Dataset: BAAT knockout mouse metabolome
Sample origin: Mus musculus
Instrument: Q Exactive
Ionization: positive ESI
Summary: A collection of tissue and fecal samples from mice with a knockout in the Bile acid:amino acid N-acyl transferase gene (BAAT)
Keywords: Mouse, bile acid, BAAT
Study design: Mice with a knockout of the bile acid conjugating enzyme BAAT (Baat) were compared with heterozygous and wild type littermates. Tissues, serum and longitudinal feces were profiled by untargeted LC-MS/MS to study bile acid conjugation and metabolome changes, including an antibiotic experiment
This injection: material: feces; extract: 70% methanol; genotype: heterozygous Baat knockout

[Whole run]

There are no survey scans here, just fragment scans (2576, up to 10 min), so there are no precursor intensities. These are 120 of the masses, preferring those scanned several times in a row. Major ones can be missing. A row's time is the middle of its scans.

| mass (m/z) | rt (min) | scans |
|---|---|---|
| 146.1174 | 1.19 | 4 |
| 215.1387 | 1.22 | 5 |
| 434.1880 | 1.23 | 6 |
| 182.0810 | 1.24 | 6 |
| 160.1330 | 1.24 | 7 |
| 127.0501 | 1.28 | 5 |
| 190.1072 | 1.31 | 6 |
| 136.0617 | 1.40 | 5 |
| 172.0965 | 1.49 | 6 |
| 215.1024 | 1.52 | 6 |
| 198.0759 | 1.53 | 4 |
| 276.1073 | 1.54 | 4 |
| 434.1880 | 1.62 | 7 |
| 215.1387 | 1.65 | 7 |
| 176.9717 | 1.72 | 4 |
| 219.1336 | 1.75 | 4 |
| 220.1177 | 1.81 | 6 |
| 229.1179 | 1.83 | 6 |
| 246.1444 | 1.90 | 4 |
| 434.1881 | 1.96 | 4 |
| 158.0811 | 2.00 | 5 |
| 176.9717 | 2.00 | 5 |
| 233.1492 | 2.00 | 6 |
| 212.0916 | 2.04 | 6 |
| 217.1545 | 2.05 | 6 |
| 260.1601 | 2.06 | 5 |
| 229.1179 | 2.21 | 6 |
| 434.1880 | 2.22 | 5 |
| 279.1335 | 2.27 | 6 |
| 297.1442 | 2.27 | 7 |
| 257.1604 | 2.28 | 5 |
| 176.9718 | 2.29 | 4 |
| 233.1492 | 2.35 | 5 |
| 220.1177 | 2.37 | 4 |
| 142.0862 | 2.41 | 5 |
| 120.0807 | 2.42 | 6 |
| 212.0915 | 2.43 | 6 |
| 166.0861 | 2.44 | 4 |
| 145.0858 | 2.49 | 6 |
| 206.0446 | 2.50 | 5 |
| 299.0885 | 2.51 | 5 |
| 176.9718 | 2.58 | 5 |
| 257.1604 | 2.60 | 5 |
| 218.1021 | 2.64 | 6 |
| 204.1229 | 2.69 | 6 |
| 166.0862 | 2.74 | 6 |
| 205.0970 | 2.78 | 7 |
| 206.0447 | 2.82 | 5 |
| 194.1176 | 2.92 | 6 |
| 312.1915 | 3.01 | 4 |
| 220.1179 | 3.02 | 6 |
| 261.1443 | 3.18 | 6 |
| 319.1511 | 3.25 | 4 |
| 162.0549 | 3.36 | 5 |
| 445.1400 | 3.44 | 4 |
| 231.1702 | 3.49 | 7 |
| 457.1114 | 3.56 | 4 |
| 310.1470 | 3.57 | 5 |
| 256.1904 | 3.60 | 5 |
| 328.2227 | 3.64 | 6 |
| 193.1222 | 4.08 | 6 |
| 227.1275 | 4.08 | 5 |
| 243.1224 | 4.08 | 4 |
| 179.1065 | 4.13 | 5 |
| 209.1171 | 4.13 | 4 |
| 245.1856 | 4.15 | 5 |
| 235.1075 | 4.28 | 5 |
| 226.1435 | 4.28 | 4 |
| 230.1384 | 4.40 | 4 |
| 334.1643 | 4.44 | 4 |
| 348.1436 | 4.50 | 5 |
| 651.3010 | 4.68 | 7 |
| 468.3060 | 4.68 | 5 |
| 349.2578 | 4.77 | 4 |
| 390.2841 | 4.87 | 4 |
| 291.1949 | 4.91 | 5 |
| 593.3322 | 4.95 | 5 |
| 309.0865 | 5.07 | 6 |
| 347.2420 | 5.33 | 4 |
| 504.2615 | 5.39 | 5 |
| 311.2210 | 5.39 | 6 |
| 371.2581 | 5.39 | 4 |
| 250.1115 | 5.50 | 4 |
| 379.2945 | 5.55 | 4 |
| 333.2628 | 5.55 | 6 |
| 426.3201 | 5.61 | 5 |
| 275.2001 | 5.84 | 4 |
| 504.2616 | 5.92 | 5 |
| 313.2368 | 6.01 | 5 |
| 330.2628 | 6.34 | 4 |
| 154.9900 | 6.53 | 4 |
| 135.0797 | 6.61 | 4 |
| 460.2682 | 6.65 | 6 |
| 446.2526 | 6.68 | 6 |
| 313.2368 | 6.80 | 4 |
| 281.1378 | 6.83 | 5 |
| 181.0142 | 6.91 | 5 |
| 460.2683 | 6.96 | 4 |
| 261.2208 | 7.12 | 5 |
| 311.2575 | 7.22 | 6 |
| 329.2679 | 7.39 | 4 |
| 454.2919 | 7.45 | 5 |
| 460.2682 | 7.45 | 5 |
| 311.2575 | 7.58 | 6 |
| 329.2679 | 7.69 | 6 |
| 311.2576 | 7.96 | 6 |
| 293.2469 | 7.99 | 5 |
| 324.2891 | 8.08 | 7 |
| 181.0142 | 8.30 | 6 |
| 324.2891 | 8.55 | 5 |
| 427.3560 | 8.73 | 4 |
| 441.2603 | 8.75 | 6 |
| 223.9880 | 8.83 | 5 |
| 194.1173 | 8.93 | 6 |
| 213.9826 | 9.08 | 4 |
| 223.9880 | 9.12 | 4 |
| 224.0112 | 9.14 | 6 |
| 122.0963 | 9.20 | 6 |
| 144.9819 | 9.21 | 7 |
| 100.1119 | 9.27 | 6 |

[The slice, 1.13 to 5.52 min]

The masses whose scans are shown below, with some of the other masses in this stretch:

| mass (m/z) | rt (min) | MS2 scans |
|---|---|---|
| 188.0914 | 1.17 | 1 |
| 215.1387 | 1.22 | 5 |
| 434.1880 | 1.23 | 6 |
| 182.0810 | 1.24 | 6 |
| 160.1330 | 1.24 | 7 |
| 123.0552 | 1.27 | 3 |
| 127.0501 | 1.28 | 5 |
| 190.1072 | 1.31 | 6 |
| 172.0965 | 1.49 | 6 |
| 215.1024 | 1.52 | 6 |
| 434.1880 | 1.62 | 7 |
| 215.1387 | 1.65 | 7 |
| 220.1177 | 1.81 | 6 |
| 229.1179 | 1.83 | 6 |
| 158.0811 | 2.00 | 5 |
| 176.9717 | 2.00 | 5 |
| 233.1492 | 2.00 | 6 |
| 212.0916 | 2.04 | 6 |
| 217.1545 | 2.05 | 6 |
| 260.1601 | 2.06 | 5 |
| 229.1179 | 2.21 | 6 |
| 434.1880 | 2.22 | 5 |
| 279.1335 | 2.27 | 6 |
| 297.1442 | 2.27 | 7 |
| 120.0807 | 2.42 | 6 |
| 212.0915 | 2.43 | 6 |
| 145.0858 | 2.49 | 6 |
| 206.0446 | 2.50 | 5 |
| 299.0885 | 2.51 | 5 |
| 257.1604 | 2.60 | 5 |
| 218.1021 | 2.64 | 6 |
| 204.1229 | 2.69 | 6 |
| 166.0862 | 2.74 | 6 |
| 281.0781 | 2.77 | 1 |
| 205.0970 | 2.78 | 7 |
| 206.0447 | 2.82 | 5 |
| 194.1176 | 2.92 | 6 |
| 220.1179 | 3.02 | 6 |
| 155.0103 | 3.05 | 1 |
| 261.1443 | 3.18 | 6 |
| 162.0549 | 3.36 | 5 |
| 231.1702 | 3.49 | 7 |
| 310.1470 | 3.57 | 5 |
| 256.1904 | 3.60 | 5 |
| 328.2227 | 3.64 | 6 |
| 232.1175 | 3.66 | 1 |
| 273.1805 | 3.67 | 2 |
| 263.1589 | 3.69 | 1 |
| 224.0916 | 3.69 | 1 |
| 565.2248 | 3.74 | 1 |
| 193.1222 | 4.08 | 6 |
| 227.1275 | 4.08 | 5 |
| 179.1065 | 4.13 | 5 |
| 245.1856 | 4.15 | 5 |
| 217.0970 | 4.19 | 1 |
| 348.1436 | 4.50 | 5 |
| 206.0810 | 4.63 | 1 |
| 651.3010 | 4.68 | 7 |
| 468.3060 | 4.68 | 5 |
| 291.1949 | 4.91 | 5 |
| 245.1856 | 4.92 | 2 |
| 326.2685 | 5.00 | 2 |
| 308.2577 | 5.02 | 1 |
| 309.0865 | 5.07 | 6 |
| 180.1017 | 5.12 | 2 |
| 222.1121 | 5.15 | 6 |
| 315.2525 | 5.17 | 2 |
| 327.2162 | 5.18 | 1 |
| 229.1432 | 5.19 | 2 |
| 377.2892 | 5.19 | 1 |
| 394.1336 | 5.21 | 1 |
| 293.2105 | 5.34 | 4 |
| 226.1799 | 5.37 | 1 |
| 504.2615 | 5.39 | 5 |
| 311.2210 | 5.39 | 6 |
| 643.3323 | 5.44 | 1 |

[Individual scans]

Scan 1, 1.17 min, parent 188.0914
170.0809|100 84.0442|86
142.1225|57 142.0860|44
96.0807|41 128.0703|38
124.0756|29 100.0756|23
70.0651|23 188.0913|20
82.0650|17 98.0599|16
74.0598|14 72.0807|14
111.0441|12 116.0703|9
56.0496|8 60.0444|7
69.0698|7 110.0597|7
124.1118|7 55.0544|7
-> Losses from the precursor: H2O to 170.0809, CH2O2 to 142.0860, C2H4O2 to 128.0703, CH2O2 + H2O to 124.0756. Ion C8H14NO4+, likely [M+H]+ of C8H13NO4; structure open.

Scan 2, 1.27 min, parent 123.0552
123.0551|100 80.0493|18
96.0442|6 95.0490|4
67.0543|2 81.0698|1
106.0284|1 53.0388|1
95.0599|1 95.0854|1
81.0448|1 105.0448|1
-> Composition C6H7N2O+; not identified further. Likely class: Pyridines and derivatives. May be an in-source fragment.

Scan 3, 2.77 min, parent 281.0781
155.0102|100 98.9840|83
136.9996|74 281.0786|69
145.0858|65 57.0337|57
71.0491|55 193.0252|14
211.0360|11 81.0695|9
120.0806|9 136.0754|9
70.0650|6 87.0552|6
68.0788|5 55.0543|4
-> Ion formula probably C10H18O7P+. Another ion of the same compound would help confirm this.

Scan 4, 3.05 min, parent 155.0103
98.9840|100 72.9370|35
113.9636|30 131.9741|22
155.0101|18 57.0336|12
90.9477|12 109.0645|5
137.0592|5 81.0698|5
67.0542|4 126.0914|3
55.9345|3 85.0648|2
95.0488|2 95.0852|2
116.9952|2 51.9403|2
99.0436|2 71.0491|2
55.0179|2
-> Composition C3H8O5P+; not identified further.

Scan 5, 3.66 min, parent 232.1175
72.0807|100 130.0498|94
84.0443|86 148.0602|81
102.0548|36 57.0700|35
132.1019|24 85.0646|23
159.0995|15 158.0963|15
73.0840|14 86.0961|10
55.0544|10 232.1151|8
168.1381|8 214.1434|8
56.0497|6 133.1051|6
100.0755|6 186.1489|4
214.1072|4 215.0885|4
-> Ion C10H18NO5+, likely [M+H]+ of C10H17NO5; structure open. Likely class: Carboxylic acids and derivatives.
Possible structures for C10H17NO5 [M+H]+ (probability):
CC(C)CC(=O)NC(CCC(=O)O)C(=O)O, p=0.24
aminoadipic-acid-C4:0, CCCC(=O)NC(CCCC(=O)O)C(=O)O, p=0.04
Glu-C5:0, CCCCC(=O)NC(CCC(=O)O)C(=O)O (in silico), p=0.03
something else, p=0.69

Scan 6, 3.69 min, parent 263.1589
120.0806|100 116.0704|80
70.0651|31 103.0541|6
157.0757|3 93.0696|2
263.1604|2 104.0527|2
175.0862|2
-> Small ions: 120.0806 C8H10N+, 116.0704 C5H10NO2+, 103.0541 C8H7+, 70.0651 C4H8N+. Formula candidates: C11H23N2O5+, score 0.67. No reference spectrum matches.

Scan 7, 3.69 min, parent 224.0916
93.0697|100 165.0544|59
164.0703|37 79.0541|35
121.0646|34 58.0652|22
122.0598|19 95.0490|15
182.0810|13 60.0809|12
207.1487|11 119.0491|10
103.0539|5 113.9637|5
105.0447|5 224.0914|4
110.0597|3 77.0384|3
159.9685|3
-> Ion C11H14NO4+, likely [M+H]+ of C11H13NO4; structure open.

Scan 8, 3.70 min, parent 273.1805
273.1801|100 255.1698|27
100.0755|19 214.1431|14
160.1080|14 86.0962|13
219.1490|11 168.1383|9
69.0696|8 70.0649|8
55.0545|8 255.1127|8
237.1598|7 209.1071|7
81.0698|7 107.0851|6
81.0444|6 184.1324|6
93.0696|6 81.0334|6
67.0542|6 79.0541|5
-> Ion formula probably C13H25N2O4+.

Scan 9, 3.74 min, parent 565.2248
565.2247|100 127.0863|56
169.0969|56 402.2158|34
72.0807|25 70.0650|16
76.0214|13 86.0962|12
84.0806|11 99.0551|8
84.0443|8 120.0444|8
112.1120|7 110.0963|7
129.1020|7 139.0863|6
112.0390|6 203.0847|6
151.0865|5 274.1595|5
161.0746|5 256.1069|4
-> Small ions: 169.0969 C8H13N2O2+, 127.0863 C6H11N2O+, 86.0962 C5H12N+, 72.0807 C4H10N+, 70.0650 C4H8N+. No formula scored well. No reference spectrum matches.

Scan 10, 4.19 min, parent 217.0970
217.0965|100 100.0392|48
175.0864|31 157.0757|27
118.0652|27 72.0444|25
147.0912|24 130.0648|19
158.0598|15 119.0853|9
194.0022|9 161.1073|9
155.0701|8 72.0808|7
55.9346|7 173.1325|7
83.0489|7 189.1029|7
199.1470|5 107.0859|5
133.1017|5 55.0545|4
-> Losses from the precursor: CO to 189.1029, C2H2O to 175.0864, C2H4O2 to 157.0757. Ion formula probably C12H13N2O2+.
Possible structures for C12H12N2O2 [M+H]+ (probability):
N-Acetyl-beta-oxotryptamine, CC(=O)NCC(=O)c1c[nH]c2ccccc12, p=0.27
C#Cc1ccccc1NC(=O)CNC(C)=O (in silico), p=0.07
something else, p=0.66

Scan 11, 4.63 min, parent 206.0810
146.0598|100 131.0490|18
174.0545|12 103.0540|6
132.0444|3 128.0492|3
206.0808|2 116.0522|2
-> Composition C11H12NO3+; not identified further.
Possible structures for C11H11NO3 [M+H]+ (probability):
N-Cinnamoylglycine, O=C(O)CNC(=O)C=Cc1ccccc1, p=0.10
something else, p=0.90

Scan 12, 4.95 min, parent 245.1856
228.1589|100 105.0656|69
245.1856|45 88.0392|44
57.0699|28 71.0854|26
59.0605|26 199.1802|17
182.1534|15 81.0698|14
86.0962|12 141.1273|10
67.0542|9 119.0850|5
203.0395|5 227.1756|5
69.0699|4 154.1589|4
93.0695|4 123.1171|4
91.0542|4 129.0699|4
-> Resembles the [M+H]+ spectrum of Asn-C9:0 (CCCCCCCCC(=O)NC(CC(N)=O)C(=O)O, m/z 273.1809); the precursor differs by -CO. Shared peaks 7, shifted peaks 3. So [M+H]+ of C12H24N2O3. The scaffold is a hypothesis.

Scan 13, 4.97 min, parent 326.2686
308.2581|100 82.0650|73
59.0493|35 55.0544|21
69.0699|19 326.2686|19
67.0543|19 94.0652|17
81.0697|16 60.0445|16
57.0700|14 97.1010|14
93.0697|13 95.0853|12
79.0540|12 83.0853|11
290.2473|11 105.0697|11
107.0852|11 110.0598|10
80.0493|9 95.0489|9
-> Losses from the precursor: H2O to 308.2581, 2 H2O to 290.2473. Tentatively the lipid SPB 19:3;O3 (C19H35NO3, [M+H]+).

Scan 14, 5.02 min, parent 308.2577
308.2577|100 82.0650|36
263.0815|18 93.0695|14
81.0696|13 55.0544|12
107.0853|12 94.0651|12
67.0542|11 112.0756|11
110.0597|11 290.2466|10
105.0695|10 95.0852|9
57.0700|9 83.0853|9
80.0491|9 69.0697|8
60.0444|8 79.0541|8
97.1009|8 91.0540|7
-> Elutes with scan 13, and the two masses fit one molecule, C19H35NO3, as [M+H]+ there and [M+H-H2O]+ here. That would make the ion C19H34NO2+.

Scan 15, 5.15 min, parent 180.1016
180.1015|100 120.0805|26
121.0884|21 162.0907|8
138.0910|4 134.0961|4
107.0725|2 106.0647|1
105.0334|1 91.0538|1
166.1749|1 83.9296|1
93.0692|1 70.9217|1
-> Ion C10H14NO2+, likely [M+H]+ of C10H13NO2; structure open. Likely class: Pyridines and derivatives.

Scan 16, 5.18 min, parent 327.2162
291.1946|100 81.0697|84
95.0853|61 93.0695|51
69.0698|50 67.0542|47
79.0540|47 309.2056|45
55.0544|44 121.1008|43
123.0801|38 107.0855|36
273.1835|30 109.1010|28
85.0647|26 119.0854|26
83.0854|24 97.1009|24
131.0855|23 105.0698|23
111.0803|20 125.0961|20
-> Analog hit: FA 18:2;O3 | [M+H-2H2O]+ | delta +34.0055 | +H2O2. (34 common, 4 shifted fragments) Ion formula C18H31O5+. Likely change: two hydroxyls across a double bond. Treat the relationship as a lead only.

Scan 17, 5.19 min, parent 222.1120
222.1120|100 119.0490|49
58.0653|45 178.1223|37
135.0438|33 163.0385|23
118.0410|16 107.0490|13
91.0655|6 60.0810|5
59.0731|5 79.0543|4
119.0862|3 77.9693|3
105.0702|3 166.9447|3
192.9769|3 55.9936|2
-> Composition C12H16NO3+; not identified further.

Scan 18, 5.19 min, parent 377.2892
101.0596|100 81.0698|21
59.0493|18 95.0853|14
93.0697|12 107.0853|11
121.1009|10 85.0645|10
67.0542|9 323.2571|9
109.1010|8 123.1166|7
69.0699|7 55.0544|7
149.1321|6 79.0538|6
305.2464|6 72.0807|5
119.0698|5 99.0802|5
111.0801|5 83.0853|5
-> Ion C20H41O6+, likely [M+H]+ of C20H40O6; structure open.

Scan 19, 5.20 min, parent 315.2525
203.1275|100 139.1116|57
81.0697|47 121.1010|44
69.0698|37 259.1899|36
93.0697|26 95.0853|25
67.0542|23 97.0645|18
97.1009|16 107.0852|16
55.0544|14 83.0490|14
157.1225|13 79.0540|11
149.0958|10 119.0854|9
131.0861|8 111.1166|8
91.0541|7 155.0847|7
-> Dibutyl sebacate, C18H34O4, [M+H]+, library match (level 2). SMILES CCCCOC(=O)CCCCCCCCC(=O)OCCCC. Belongs to Lipids and lipid-like molecules > Fatty Acyls.

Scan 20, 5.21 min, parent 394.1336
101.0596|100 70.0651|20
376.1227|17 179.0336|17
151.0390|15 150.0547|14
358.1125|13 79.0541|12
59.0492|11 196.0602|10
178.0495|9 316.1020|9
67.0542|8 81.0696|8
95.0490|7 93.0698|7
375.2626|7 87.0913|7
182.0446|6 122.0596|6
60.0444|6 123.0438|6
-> Composition C15H24NO11+; not identified further.

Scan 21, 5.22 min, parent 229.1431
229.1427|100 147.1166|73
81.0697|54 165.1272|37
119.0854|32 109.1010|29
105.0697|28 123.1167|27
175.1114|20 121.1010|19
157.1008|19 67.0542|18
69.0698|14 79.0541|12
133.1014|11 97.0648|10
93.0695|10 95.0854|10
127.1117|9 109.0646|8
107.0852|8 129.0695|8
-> Tentative: FA 12:2;O2 (C12H20O4, [M+H]+). Only the carbons, unsaturation and extra oxygens of the chain are known. Belongs to fatty acid.

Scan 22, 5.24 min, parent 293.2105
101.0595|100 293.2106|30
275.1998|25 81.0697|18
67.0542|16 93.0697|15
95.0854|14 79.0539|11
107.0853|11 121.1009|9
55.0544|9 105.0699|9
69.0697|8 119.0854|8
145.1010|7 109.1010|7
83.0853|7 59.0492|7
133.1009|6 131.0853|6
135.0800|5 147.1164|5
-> Composition C18H29O3+; not identified further.

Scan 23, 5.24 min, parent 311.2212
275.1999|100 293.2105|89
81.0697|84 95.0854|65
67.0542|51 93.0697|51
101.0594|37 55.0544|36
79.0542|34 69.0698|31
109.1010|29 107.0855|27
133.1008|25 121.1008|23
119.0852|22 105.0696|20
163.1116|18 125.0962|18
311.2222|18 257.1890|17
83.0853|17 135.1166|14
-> Precursor ion composition C18H31O4+; no structure assigned.

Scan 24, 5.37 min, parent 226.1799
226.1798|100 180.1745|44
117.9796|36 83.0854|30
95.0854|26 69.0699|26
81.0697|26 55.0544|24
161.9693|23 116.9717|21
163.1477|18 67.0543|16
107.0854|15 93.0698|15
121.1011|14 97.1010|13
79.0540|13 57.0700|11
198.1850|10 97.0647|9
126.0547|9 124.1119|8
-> Composition C13H24NO2+; not identified further.

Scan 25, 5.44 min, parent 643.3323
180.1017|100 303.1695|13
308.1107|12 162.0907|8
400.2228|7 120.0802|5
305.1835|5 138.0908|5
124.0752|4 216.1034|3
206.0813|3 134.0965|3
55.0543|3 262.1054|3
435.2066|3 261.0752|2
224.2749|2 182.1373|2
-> Ion C33H47N4O9+, likely [M+H]+ of C33H46N4O9; structure open. Likely class: Tetrapyrroles and derivatives.

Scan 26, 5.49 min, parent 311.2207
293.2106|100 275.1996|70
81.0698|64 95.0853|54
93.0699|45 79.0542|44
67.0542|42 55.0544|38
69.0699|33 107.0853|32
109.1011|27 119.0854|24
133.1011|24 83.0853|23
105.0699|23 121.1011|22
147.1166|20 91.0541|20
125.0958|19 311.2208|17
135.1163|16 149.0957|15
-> Lipid FA 18:2;O3 (C18H32O5, [M+H-H2O]+), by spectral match. Class: fatty acid.

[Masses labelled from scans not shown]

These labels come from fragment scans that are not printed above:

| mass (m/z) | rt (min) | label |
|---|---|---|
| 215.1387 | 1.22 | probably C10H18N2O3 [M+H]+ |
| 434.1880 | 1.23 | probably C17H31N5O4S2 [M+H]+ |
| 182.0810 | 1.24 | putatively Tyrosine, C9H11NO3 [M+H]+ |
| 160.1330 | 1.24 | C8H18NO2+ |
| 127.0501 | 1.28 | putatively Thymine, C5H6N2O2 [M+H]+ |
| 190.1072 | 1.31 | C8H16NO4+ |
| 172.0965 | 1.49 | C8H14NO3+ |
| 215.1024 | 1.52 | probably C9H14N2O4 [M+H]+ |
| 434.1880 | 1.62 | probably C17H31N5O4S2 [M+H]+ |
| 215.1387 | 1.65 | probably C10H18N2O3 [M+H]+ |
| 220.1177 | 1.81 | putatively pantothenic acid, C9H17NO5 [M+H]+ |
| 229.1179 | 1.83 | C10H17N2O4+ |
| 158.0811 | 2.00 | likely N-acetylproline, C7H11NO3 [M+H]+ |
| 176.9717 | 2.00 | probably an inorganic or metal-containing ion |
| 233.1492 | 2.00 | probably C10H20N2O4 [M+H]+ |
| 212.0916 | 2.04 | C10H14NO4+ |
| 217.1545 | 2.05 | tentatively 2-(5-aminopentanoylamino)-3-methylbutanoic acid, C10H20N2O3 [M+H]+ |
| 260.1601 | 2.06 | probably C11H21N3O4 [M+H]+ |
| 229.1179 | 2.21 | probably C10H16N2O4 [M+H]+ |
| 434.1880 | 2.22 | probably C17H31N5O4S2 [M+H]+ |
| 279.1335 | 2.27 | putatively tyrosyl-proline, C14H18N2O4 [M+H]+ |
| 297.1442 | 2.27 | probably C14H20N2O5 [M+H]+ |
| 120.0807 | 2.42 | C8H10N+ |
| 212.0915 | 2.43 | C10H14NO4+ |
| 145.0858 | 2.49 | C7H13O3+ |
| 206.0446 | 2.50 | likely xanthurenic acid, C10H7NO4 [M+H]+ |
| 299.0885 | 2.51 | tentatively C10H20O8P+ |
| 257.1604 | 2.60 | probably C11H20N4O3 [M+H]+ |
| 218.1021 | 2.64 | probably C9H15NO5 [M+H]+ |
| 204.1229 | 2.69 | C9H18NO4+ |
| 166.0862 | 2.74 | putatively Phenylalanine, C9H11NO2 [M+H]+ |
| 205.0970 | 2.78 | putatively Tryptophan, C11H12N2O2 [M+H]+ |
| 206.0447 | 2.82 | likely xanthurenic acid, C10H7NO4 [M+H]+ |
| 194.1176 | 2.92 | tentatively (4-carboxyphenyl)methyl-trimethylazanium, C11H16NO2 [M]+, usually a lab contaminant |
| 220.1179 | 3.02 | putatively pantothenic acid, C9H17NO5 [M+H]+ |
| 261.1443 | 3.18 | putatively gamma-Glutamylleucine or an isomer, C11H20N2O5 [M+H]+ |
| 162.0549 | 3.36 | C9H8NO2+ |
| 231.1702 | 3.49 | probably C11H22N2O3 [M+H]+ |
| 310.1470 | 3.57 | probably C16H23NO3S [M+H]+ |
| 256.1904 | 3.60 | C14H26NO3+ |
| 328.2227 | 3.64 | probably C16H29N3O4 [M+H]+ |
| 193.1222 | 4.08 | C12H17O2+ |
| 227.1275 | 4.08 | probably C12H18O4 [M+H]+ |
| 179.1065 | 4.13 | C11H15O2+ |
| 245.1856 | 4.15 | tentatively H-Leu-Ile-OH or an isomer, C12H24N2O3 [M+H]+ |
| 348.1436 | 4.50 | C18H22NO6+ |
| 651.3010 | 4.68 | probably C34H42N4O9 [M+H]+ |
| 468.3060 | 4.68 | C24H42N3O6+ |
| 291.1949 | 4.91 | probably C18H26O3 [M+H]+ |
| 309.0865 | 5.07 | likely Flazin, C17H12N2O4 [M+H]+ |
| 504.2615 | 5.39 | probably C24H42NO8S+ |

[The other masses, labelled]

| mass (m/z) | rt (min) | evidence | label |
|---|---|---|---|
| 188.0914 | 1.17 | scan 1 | probably C8H13NO4 [M+H]+ |
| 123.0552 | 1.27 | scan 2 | C6H7N2O+ |
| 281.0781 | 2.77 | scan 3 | tentatively C10H18O7P+ |
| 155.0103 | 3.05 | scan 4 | C3H8O5P+ |
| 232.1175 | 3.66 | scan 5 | probably C10H17NO5 [M+H]+ |
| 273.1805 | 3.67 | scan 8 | tentatively C13H25N2O4+ |
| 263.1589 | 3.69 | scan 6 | not assigned |
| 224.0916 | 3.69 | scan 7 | probably C11H13NO4 [M+H]+ |
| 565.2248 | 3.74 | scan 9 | not assigned |
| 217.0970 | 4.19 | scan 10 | tentatively C12H13N2O2+ |
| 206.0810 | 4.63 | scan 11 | C11H12NO3+ |
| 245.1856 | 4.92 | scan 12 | probably C12H24N2O3 [M+H]+ |
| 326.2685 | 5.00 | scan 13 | tentatively SPB 19:3;O3, C19H35NO3 [M+H]+ |
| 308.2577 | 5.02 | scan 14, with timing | probably [M+H-H2O]+ of the molecule that gives 326.2685 (tentatively SPB 19:3;O3) |
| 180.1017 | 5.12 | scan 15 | probably C10H13NO2 [M+H]+ |
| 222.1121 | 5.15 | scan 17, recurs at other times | C12H16NO3+ (perhaps background, or a peak's tail) |
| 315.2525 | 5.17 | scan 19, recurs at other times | putatively Dibutyl sebacate, C18H34O4 [M+H]+, usually a lab contaminant (perhaps background, or a peak's tail) |
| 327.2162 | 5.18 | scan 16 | C18H31O5+ |
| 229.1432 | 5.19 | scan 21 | tentatively FA 12:2;O2 or an isomer, C12H20O4 [M+H]+ |
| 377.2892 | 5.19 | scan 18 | probably C20H40O6 [M+H]+ |
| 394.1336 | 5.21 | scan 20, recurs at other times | C15H24NO11+ (perhaps background, or a peak's tail) |
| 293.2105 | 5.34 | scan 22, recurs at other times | C18H29O3+ (perhaps background, or a peak's tail) |
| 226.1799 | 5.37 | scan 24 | C13H24NO2+ |
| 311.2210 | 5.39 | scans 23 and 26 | putatively FA 18:2;O3, C18H32O5 [M+H-H2O]+ |
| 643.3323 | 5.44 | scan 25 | probably C33H46N4O9 [M+H]+ |

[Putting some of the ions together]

- At 5.00 min, 2 masses probably come from one molecule, tentatively SPB 19:3;O3 (C19H35NO3): 326.2685 [M+H]+ and 308.2577 [M+H-H2O]+.